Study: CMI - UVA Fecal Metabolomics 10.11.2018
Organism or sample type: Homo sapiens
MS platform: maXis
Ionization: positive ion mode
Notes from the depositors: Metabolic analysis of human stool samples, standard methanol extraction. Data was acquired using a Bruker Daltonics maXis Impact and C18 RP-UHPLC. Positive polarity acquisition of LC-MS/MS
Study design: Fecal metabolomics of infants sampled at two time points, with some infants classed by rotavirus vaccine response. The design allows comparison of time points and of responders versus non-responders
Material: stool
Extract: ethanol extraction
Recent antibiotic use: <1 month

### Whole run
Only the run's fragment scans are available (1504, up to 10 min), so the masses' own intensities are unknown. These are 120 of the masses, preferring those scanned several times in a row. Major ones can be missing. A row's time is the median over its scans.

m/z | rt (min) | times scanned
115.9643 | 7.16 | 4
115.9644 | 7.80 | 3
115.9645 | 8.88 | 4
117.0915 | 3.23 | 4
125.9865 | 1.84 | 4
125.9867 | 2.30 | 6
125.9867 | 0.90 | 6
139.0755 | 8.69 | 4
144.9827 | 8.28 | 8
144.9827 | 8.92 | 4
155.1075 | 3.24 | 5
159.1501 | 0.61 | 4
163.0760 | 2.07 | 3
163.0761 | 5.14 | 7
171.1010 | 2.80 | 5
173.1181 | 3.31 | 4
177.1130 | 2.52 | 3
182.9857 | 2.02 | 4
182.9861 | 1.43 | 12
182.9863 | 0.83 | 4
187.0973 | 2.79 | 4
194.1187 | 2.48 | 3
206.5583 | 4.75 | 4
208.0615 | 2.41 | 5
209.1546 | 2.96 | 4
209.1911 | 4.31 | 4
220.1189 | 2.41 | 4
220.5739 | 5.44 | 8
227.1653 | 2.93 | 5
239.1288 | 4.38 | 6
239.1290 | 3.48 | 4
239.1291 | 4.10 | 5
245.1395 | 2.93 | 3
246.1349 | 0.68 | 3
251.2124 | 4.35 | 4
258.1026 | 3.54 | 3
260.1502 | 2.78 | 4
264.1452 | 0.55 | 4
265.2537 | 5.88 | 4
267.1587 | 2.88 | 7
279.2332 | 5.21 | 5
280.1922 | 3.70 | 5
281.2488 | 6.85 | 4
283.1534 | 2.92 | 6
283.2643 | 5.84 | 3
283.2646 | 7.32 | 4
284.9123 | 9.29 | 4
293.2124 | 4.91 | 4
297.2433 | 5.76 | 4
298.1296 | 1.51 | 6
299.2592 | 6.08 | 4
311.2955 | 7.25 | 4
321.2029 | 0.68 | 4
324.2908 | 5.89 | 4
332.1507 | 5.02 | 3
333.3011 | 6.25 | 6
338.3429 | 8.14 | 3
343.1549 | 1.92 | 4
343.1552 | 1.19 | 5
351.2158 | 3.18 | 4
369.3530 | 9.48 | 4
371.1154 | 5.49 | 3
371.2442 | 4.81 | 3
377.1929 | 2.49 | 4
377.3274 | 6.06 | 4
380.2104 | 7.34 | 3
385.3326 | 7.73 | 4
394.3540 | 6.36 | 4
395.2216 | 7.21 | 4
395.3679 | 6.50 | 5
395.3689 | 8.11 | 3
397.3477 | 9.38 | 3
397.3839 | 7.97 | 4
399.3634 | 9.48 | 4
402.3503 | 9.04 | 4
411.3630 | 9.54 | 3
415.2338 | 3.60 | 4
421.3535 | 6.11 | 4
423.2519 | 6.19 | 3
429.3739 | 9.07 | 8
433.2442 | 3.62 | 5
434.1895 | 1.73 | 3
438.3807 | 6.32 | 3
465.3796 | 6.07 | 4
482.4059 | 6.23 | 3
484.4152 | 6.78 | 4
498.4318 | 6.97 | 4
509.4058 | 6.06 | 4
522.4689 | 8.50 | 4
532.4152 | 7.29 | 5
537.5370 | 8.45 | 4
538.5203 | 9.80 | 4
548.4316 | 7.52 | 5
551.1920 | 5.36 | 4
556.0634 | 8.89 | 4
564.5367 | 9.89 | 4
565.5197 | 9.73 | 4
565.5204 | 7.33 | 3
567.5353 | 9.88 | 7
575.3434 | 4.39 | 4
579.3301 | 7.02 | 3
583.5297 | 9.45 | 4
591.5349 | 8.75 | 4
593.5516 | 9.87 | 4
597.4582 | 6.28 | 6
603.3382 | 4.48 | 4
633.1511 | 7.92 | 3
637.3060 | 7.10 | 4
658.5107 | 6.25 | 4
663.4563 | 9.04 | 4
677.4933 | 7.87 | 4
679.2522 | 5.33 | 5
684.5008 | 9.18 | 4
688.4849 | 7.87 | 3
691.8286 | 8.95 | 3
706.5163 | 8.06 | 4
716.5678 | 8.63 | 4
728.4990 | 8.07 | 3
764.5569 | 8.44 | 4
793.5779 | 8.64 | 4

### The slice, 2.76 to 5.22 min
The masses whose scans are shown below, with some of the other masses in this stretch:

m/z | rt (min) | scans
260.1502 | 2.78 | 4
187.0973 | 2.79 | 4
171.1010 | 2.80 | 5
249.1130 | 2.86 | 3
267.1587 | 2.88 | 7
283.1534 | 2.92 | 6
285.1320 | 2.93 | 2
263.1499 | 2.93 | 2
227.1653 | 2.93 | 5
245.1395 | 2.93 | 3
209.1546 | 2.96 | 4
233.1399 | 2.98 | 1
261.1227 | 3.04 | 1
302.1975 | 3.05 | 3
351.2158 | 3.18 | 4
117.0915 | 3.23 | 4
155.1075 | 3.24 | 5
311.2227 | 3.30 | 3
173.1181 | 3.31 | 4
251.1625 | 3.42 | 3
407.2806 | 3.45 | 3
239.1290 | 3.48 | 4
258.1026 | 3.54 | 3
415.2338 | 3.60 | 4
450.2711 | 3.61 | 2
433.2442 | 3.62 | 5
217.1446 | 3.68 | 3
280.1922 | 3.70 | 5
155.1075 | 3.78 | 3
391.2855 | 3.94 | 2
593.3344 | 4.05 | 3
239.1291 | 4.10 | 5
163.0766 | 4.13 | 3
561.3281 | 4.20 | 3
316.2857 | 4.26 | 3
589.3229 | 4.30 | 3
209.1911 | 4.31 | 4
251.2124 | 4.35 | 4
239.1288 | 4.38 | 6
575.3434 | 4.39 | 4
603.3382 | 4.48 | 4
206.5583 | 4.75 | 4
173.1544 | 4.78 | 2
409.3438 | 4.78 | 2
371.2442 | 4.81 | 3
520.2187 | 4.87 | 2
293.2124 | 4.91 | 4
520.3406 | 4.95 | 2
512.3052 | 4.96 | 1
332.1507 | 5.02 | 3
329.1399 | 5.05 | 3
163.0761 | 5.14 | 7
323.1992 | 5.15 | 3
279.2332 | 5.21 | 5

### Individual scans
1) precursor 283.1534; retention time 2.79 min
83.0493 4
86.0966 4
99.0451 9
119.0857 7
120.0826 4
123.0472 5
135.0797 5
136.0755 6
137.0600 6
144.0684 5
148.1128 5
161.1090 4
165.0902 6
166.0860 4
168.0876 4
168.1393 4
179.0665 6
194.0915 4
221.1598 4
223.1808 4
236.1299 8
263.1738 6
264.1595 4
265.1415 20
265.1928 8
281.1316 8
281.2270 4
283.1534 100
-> Mass differences fit H2O to 265.1415. By mass alone: 148.1128 C10H14N+, 119.0857 C9H11+, 99.0451 C5H7O2+, 86.0966 C5H12N+. Often a marker: 86.0966 (leucine or isoleucine immonium); isomers are possible. No formula scored well. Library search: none.

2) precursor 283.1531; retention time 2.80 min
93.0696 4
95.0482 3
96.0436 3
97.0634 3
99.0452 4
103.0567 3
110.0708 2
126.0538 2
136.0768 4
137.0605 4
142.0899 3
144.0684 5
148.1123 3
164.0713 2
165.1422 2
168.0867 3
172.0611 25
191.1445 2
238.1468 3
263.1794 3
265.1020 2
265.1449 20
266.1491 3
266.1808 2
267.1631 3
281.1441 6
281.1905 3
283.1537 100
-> By mass alone: 148.1123 C10H14N+, 136.0768 C8H10NO+, 110.0708 C5H8N3+, 99.0452 C5H7O2+, 93.0696 C7H9+. No formula scored well. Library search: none.

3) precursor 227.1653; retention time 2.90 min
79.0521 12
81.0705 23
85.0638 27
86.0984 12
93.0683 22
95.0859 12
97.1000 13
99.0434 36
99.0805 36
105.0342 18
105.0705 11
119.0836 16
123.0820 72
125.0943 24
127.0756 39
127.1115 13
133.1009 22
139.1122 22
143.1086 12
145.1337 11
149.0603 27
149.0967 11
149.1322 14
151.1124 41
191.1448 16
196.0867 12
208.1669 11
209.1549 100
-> Ion C13H23O3+, likely [M+H]+ of C13H22O3; structure open. (p = 0.92).
Peak assignments:
- m/z 81.0705 C6H9+
- m/z 95.0859 C7H11+
- m/z 99.0434 C5H7O2+
- m/z 99.0805 C6H11O+
- m/z 105.0342 C7H5O+
- m/z 105.0705 C8H9+
- m/z 127.0756 C7H11O2+
- m/z 127.1115 C8H15O+
- m/z 133.1009 C10H13+
- m/z 139.1122 C9H15O+ (loss of C4H8O2)
- m/z 149.0967 C10H13O+
- m/z 149.1322 C11H17+ (loss of C2H6O3)
- m/z 151.1124 C10H15O+ (loss of C3H8O2)
- m/z 209.1549 C13H21O2+ (loss of H2O)

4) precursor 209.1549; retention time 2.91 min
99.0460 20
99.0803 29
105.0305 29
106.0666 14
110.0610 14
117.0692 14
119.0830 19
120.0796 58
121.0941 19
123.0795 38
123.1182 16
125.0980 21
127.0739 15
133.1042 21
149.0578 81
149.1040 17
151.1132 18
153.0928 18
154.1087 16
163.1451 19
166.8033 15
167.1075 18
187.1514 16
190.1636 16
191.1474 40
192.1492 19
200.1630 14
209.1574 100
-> Mass differences fit C3H6 to 167.1075, C4H8 to 153.0928. By mass alone: 151.1132 C10H15O+, 123.1182 C9H15+. No formula scored well. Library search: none.

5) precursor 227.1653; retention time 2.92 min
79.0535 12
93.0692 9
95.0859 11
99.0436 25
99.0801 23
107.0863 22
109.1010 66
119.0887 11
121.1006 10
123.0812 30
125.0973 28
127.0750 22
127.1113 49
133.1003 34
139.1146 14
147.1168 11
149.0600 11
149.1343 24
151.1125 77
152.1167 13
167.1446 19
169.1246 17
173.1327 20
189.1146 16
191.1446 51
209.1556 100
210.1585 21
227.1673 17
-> Ion C13H23O3+, likely [M+H]+ of C13H22O3; structure open. (p = 0.89).
Peak assignments:
- m/z 79.0535 C6H7+
- m/z 93.0692 C7H9+
- m/z 95.0859 C7H11+
- m/z 99.0436 C5H7O2+
- m/z 99.0801 C6H11O+
- m/z 107.0863 C8H11+
- m/z 109.1010 C8H13+
- m/z 121.1006 C9H13+
- m/z 123.0812 C8H11O+
- m/z 125.0973 C8H13O+
- m/z 127.0750 C7H11O2+
- m/z 127.1113 C8H15O+
- m/z 147.1168 C11H15+
- m/z 151.1125 C10H15O+ (loss of C3H8O2)
- m/z 167.1446 C11H19O+ (loss of C2H4O2)
- m/z 173.1327 C13H17+ (loss of 3 H2O)
- m/z 191.1446 C13H19O+ (loss of 2 H2O)
- m/z 227.1673 C13H23O3+ precursor
Possible structures for C13H22O3 [M+H]+ (probability):
- 6,6-dimethyl-2,5,10-undecanetrione, CC(=O)CCCC(C)(C)C(=O)CCC(C)=O 0.19
- something else 0.81

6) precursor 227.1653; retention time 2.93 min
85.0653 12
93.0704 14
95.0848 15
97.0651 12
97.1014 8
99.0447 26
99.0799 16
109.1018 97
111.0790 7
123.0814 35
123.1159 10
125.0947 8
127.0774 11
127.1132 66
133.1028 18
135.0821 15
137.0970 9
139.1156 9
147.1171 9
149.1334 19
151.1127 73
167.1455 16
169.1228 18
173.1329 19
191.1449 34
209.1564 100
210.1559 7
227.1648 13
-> Ion C13H23O3+, likely [M+H]+ of C13H22O3; structure open. (p = 0.90).
Peak assignments:
- m/z 85.0653 C5H9O+
- m/z 93.0704 C7H9+
- m/z 95.0848 C7H11+
- m/z 97.0651 C6H9O+
- m/z 97.1014 C7H13+
- m/z 99.0447 C5H7O2+
- m/z 99.0799 C6H11O+
- m/z 109.1018 C8H13+
- m/z 123.0814 C8H11O+
- m/z 137.0970 C9H13O+ (loss of C4H10O2)
- m/z 147.1171 C11H15+
- m/z 149.1334 C11H17+ (loss of C2H6O3)
- m/z 151.1127 C10H15O+ (loss of C3H8O2)
- m/z 169.1228 C10H17O2+ (loss of C3H6O)
- m/z 173.1329 C13H17+ (loss of 3 H2O)
- m/z 227.1648 C13H23O3+ precursor
Possible structures for C13H22O3 [M+H]+ (probability):
- 6,6-dimethyl-2,5,10-undecanetrione, CC(=O)CCCC(C)(C)C(=O)CCC(C)=O 0.19
- something else 0.81

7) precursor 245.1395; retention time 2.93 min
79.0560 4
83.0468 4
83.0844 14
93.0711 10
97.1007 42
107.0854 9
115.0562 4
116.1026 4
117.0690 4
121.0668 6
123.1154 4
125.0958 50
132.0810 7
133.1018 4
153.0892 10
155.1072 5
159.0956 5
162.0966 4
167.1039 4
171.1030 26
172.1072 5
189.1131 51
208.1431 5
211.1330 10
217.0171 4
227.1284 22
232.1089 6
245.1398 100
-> Ion formula C12H21O5+; adduct and structure open. (p = 0.99).
Peak assignments:
- m/z 93.0711 C7H9+
- m/z 97.1007 C7H13+
- m/z 107.0854 C8H11+
- m/z 117.0690 C9H9+
- m/z 125.0958 C8H13O+
- m/z 133.1018 C10H13+
- m/z 155.1072 C9H15O2+ (loss of C3H6O3)
- m/z 171.1030 C9H15O3+ (loss of C3H6O2)
- m/z 189.1131 C9H17O4+ (loss of C3H4O)
- m/z 227.1284 C12H19O4+ (loss of H2O)
- m/z 245.1398 C12H21O5+ precursor

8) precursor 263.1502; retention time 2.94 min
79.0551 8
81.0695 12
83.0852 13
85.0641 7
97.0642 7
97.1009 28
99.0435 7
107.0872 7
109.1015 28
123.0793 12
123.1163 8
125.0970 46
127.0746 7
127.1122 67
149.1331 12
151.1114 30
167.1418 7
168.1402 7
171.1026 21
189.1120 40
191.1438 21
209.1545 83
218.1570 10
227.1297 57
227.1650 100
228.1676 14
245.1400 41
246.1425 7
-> Ion C12H23O6+, likely [M+H]+ of C12H22O6; structure open. (p = 0.97).
Peak assignments:
- m/z 79.0551 C6H7+
- m/z 81.0695 C6H9+
- m/z 83.0852 C6H11+
- m/z 85.0641 C5H9O+
- m/z 97.0642 C6H9O+
- m/z 97.1009 C7H13+
- m/z 99.0435 C5H7O2+
- m/z 109.1015 C8H13+
- m/z 123.1163 C9H15+
- m/z 125.0970 C8H13O+
- m/z 127.0746 C7H11O2+
- m/z 127.1122 C8H15O+
- m/z 149.1331 C11H17+
- m/z 151.1114 C10H15O+
- m/z 171.1026 C9H15O3+ (loss of C3H8O3)
- m/z 189.1120 C9H17O4+ (loss of C3H6O2)
- m/z 227.1297 C12H19O4+ (loss of 2 H2O)
- m/z 245.1400 C12H21O5+ (loss of H2O)

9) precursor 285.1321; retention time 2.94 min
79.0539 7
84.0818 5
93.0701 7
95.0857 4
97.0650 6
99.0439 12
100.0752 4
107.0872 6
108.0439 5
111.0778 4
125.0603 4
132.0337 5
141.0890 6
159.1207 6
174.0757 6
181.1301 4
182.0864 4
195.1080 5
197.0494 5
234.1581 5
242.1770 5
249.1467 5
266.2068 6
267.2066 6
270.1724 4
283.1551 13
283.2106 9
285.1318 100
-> Elutes with scan 8, and together they fit one molecule, C12H22O6, as [M+H]+ there and [M+Na]+ here. Without that clue: By mass alone: 95.0857 C7H11+, 93.0701 C7H9+, 84.0818 C5H10N+, 79.0539 C6H7+. Often a marker: 84.0818 (lysine or pipecolate immonium); isomers are possible. No formula scored well. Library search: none.

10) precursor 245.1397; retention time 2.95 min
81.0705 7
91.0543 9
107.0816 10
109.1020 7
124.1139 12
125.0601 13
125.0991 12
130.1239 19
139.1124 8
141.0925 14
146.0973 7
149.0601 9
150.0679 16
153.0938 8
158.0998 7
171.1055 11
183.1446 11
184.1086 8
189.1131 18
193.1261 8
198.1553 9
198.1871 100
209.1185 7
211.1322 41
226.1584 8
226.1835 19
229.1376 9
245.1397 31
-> Comes out with scan 8, and the two masses fit one molecule, C12H22O6, as [M+H]+ there and [M+H-H2O]+ here. That would make the ion C12H21O5+.

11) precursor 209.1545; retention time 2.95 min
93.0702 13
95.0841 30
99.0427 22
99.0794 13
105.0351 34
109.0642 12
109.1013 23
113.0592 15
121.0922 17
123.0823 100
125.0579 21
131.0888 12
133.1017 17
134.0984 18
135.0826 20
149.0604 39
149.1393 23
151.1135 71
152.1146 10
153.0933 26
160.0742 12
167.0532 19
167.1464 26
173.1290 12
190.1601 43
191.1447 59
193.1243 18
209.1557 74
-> Ion formula C13H21O2+; adduct and structure open. A better scan would help confirm this. Much of the strong signal is not assigned to this ion.

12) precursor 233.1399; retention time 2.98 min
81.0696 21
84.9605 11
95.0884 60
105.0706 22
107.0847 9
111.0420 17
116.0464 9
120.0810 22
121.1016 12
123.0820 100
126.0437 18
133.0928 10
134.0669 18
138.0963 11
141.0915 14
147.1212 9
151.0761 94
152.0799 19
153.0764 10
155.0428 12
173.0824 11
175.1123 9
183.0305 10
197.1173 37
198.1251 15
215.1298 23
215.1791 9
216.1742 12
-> Mass differences fit H2O to 215.1298, 2 H2O to 197.1173. By mass alone: 120.0810 C8H10N+, 81.0696 C6H9+. Often a marker: 120.0810 (phenylalanine immonium); isomers are possible. No formula scored well. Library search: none.

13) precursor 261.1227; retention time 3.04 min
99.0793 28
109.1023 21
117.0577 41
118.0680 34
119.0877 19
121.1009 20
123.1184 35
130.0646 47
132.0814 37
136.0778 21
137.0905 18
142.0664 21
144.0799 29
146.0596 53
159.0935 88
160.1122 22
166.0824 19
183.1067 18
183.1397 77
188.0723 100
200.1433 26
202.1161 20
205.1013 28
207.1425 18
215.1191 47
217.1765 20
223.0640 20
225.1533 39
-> Ion C14H17N2O3+, likely [M+H]+ of C14H16N2O3; structure open.

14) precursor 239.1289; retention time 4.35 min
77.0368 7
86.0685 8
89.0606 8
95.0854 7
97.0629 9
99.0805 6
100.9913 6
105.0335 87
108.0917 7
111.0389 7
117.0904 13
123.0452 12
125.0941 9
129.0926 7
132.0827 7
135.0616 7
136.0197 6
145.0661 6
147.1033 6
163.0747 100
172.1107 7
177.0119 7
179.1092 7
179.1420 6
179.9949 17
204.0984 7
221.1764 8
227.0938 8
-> Ion C13H19O4+, likely [M+H]+ of C13H18O4; structure open. (p = 0.96). Likely class: Benzene and substituted derivatives.
Peak assignments:
- m/z 89.0606 C4H9O2+
- m/z 95.0854 C7H11+
- m/z 99.0805 C6H11O+
- m/z 105.0335 C7H5O+
- m/z 117.0904 C6H13O2+
- m/z 123.0452 C7H7O2+
- m/z 145.0661 C10H9O+
- m/z 163.0747 C10H11O2+ (loss of C3H8O2)
Possible structures for C13H18O4 [M+H]+ (probability):
- 1-(2-hydroxypropoxy)propan-2-yl benzoate, CC(O)COCC(C)OC(=O)c1ccccc1 0.38
- 1-(1-hydroxypropan-2-yloxy)propan-2-yl benzoate, CC(CO)OCC(C)OC(=O)c1ccccc1 0.10
- [(4S,5S)-4,5-dihydroxyhexan-2-yl] benzoate, CC(CC(O)C(C)O)OC(=O)c1ccccc1 0.04
- (2,4-dihydroxy-3-methylpentyl) benzoate, CC(O)C(C)C(O)COC(=O)c1ccccc1 0.03
- something else 0.45

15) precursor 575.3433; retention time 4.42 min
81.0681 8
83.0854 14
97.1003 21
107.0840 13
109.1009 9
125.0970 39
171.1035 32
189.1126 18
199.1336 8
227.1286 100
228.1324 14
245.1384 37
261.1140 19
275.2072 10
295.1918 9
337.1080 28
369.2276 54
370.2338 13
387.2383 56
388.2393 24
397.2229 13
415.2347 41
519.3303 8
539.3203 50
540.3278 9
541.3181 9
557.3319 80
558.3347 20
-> Ion C29H51O11+, likely [M+H]+ of C29H50O11; structure open. (p = 0.93). Likely class: Glycerolipids.
Peak assignments:
- m/z 83.0854 C6H11+
- m/z 97.1003 C7H13+
- m/z 109.1009 C8H13+
- m/z 125.0970 C8H13O+
- m/z 189.1126 C9H17O4+
- m/z 199.1336 C11H19O3+
- m/z 227.1286 C12H19O4+
- m/z 245.1384 C12H21O5+
- m/z 261.1140 C15H17O4+
- m/z 295.1918 C17H27O4+
- m/z 369.2276 C20H33O6+
- m/z 387.2383 C20H35O7+
- m/z 397.2229 C21H33O7+
- m/z 415.2347 C21H35O8+
- m/z 539.3203 C29H47O9+ (loss of 2 H2O)
- m/z 557.3319 C29H49O10+ (loss of H2O)

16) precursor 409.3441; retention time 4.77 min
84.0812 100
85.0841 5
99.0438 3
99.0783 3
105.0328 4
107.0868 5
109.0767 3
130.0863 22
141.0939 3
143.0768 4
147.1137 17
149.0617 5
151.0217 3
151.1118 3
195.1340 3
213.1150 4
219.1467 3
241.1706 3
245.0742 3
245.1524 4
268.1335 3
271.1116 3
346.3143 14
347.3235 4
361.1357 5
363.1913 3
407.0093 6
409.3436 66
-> Ion C24H45N2O3+, likely [M+H]+ of C24H44N2O3; structure open. (p = 0.93). Likely class: Carboxylic acids and derivatives.
Peak assignments:
- m/z 84.0812 C5H10N+
- m/z 105.0328 C7H5O+
- m/z 107.0868 C8H11+
- m/z 130.0863 C6H12NO2+
- m/z 147.1137 C6H15N2O2+
- m/z 409.3436 C24H45N2O3+ precursor

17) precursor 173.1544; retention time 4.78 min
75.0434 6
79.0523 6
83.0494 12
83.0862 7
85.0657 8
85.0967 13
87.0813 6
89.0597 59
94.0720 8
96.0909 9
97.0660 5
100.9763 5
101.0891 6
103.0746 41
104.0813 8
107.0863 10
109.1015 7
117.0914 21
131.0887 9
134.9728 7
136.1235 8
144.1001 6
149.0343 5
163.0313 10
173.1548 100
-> Ion C10H21O2+, likely [M+H]+ of C10H20O2; structure open. (p = 0.96).
Peak assignments:
- m/z 75.0434 C3H7O2+ (loss of C7H14)
- m/z 83.0494 C5H7O+
- m/z 83.0862 C6H11+ (loss of C4H10O2)
- m/z 85.0657 C5H9O+ (loss of C5H12O)
- m/z 87.0813 C5H11O+ (loss of C5H10O)
- m/z 103.0746 C5H11O2+ (loss of C5H10)
- m/z 107.0863 C8H11+
- m/z 109.1015 C8H13+
- m/z 117.0914 C6H13O2+ (loss of C4H8)
- m/z 173.1548 C10H21O2+ precursor

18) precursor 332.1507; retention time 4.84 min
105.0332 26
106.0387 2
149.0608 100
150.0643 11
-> C18H18O5, seen as [M+NH4]+; assigned to Diethylene glycol dibenzoate, O=C(OCCOCCOC(=O)c1ccccc1)c1ccccc1. (p = 0.97). Likely class: Benzene and substituted derivatives.
Peak assignments:
- m/z 105.0332 C7H5O+ benzoyl
- m/z 149.0608 C9H9O2+
Possible structures for C18H18O5 [M+NH4]+ (probability):
- Diethylene glycol dibenzoate, O=C(OCCOCCOC(=O)c1ccccc1)c1ccccc1 0.97
- something else 0.03

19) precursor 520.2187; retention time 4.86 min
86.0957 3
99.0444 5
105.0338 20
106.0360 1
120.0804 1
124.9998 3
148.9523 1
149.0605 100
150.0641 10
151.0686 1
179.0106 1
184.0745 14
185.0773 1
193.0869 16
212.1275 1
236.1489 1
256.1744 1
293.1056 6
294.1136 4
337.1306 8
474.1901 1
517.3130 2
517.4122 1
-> Ion C26H34NO10+, likely [M+NH4]+ of C26H30O10; structure open. (p = 0.96). Likely class: Benzene and substituted derivatives.
Peak assignments:
- m/z 99.0444 C5H7O2+
- m/z 105.0338 C7H5O+
- m/z 149.0605 C9H9O2+
- m/z 193.0869 C11H13O3+
- m/z 294.1136 C18H16NO3+
- m/z 337.1306 C17H21O7+
Possible structures for C26H30O10 [M+NH4]+ (probability):
- O=C(CCC(=O)OCCOCCOC(=O)c1ccccc1)OCCOCCOC(=O)c1ccccc1 (in silico) 0.23
- something else 0.77

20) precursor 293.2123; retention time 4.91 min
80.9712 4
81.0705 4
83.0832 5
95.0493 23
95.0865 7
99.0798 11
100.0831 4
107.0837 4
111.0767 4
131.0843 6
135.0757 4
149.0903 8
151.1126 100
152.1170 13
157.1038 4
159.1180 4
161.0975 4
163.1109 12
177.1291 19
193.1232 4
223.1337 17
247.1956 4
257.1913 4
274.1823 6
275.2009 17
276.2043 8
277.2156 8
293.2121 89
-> Ion formula C18H29O3+; adduct and structure open. (p = 1.00).
Peak assignments:
- m/z 95.0493 C6H7O+
- m/z 95.0865 C7H11+
- m/z 99.0798 C6H11O+
- m/z 151.1126 C10H15O+
- m/z 159.1180 C12H15+
- m/z 161.0975 C11H13O+
- m/z 223.1337 C13H19O3+ (loss of C5H10)
- m/z 257.1913 C18H25O+ (loss of 2 H2O)
- m/z 275.2009 C18H27O2+ (loss of H2O)
- m/z 293.2121 C18H29O3+ precursor
Possible structures for C18H28O3 [M+H]+ (probability):
- CCCCCc1ccc(C=CCCCCCCC(=O)O)o1 (in silico) 0.12
- something else 0.88

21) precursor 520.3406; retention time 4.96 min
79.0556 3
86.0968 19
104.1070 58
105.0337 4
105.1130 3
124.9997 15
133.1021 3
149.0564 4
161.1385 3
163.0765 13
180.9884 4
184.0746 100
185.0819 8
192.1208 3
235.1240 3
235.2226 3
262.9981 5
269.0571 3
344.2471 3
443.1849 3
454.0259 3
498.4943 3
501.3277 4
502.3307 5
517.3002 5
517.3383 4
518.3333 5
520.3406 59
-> Lipid: LPC 18:2 (C26H50NO7P, [M+H]+).
Peak assignments:
- m/z 86.0968 C5H12N+
- m/z 104.1070 C5H14NO+
- m/z 124.9997 C2H6O4P+
- m/z 163.0765 C10H11O2+
- m/z 184.0746 C5H15NO4P+
- m/z 185.0819 C9H13O4+
- m/z 502.3307 C26H49NO6P+ (loss of H2O)

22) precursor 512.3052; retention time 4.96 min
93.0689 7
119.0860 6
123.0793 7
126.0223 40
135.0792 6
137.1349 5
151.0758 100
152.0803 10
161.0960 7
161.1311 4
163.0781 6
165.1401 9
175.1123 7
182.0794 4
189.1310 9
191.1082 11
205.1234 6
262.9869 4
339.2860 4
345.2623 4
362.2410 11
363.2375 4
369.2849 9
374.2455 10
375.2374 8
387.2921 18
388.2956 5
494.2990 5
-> Ion C27H46NO6S+, likely [M+H]+ of C27H45NO6S; structure open. (p = 0.79).
Peak assignments:
- m/z 93.0689 C7H9+
- m/z 119.0860 C9H11+
- m/z 126.0223 C2H8NO3S+
- m/z 151.0758 C9H11O2+
- m/z 161.0960 C11H13O+
- m/z 163.0781 C7H15O2S+
- m/z 175.1123 C12H15O+
- m/z 189.1310 C10H21OS+
- m/z 191.1082 C12H15O2+
- m/z 205.1234 C13H17O2+
- m/z 363.2375 C22H35O2S+
- m/z 369.2849 C22H41O2S+
- m/z 374.2455 C23H34O4+•
- m/z 375.2374 C23H35O2S+
Possible structures for C27H45NO6S [M+H]+ (probability):
- Cc1c(O)cc2c(c1C)OC(C)(CCCC(C)CCCC(C)CCC(=O)NCCS(=O)(=O)O)CC2 (in silico) 0.17
- something else 0.83

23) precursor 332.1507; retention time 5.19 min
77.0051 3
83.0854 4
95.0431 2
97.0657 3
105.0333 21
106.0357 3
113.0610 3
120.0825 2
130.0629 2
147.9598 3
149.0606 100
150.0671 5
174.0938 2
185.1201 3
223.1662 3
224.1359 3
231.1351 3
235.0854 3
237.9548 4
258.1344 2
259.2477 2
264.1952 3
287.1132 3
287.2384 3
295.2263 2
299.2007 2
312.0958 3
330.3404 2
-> C18H18O5, seen as [M+NH4]+; assigned to Diethylene glycol dibenzoate, O=C(OCCOCCOC(=O)c1ccccc1)c1ccccc1. (p = 0.92). Likely class: Benzene and substituted derivatives.
Peak assignments:
- m/z 105.0333 C7H5O+ benzoyl
- m/z 149.0606 C9H9O2+
Possible structures for C18H18O5 [M+NH4]+ (probability):
- Diethylene glycol dibenzoate, O=C(OCCOCCOC(=O)c1ccccc1)c1ccccc1 0.92
- something else 0.08

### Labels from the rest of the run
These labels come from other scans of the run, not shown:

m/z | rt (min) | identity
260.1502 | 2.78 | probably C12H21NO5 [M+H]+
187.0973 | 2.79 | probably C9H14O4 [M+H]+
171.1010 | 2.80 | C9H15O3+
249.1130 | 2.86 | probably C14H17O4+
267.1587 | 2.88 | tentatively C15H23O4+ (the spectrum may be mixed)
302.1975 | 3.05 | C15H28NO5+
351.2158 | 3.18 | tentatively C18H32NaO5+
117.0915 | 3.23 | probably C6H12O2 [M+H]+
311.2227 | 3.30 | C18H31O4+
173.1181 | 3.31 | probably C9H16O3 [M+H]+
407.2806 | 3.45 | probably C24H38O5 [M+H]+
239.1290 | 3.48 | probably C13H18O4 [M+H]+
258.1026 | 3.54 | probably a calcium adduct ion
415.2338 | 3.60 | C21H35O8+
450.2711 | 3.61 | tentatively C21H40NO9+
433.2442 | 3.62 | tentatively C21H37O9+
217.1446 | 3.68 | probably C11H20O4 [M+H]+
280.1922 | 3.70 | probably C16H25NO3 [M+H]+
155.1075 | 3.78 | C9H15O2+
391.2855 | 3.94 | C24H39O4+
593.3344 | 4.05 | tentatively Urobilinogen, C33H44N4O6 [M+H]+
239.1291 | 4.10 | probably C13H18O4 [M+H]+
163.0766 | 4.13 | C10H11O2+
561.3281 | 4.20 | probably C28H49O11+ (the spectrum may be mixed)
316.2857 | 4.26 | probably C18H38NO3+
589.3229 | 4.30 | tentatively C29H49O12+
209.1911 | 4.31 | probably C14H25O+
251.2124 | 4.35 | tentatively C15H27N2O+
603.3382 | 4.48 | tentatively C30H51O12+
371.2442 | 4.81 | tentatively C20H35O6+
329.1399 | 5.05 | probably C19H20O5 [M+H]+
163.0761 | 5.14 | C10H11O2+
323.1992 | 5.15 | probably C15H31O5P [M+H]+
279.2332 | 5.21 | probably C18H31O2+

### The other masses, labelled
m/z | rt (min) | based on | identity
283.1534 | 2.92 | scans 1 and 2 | unassigned
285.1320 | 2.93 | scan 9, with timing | probably [M+Na]+ of the molecule that gives 263.1499 (C12H22O6)
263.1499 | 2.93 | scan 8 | probably C12H22O6 [M+H]+
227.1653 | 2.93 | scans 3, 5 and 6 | probably C13H22O3 [M+H]+
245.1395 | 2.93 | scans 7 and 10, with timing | probably [M+H-H2O]+ of the molecule that gives 263.1499 (C12H22O6)
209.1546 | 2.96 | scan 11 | probably C13H21O2+ (the spectrum may be mixed)
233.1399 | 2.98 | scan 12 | unassigned
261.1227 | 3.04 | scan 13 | probably C14H16N2O3 [M+H]+
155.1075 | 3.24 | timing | probably [M+H-H2O]+ of the molecule that gives 173.1181 (C9H16O3)
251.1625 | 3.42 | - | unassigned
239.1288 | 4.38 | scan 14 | probably C13H18O4 [M+H]+
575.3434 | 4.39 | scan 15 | probably C29H50O11 [M+H]+
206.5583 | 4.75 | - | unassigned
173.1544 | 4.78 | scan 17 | probably C10H20O2 [M+H]+
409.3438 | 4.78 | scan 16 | probably C24H44N2O3 [M+H]+
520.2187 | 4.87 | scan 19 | probably C26H30O10 [M+NH4]+
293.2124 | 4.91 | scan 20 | C18H29O3+
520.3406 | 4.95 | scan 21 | LPC 18:2, C26H50NO7P [M+H]+
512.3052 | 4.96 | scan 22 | probably C27H45NO6S [M+H]+
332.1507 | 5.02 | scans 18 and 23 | Diethylene glycol dibenzoate, C18H18O5 [M+NH4]+, usually a lab contaminant

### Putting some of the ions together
- At 2.93 min, 3 masses probably come from one molecule, C12H22O6: 263.1499 [M+H]+, 285.1320 [M+Na]+ and 245.1395 [M+H-H2O]+.
- At 3.31 min, 2 masses probably come from one molecule, C9H16O3: 173.1181 [M+H]+ and 155.1075 [M+H-H2O]+.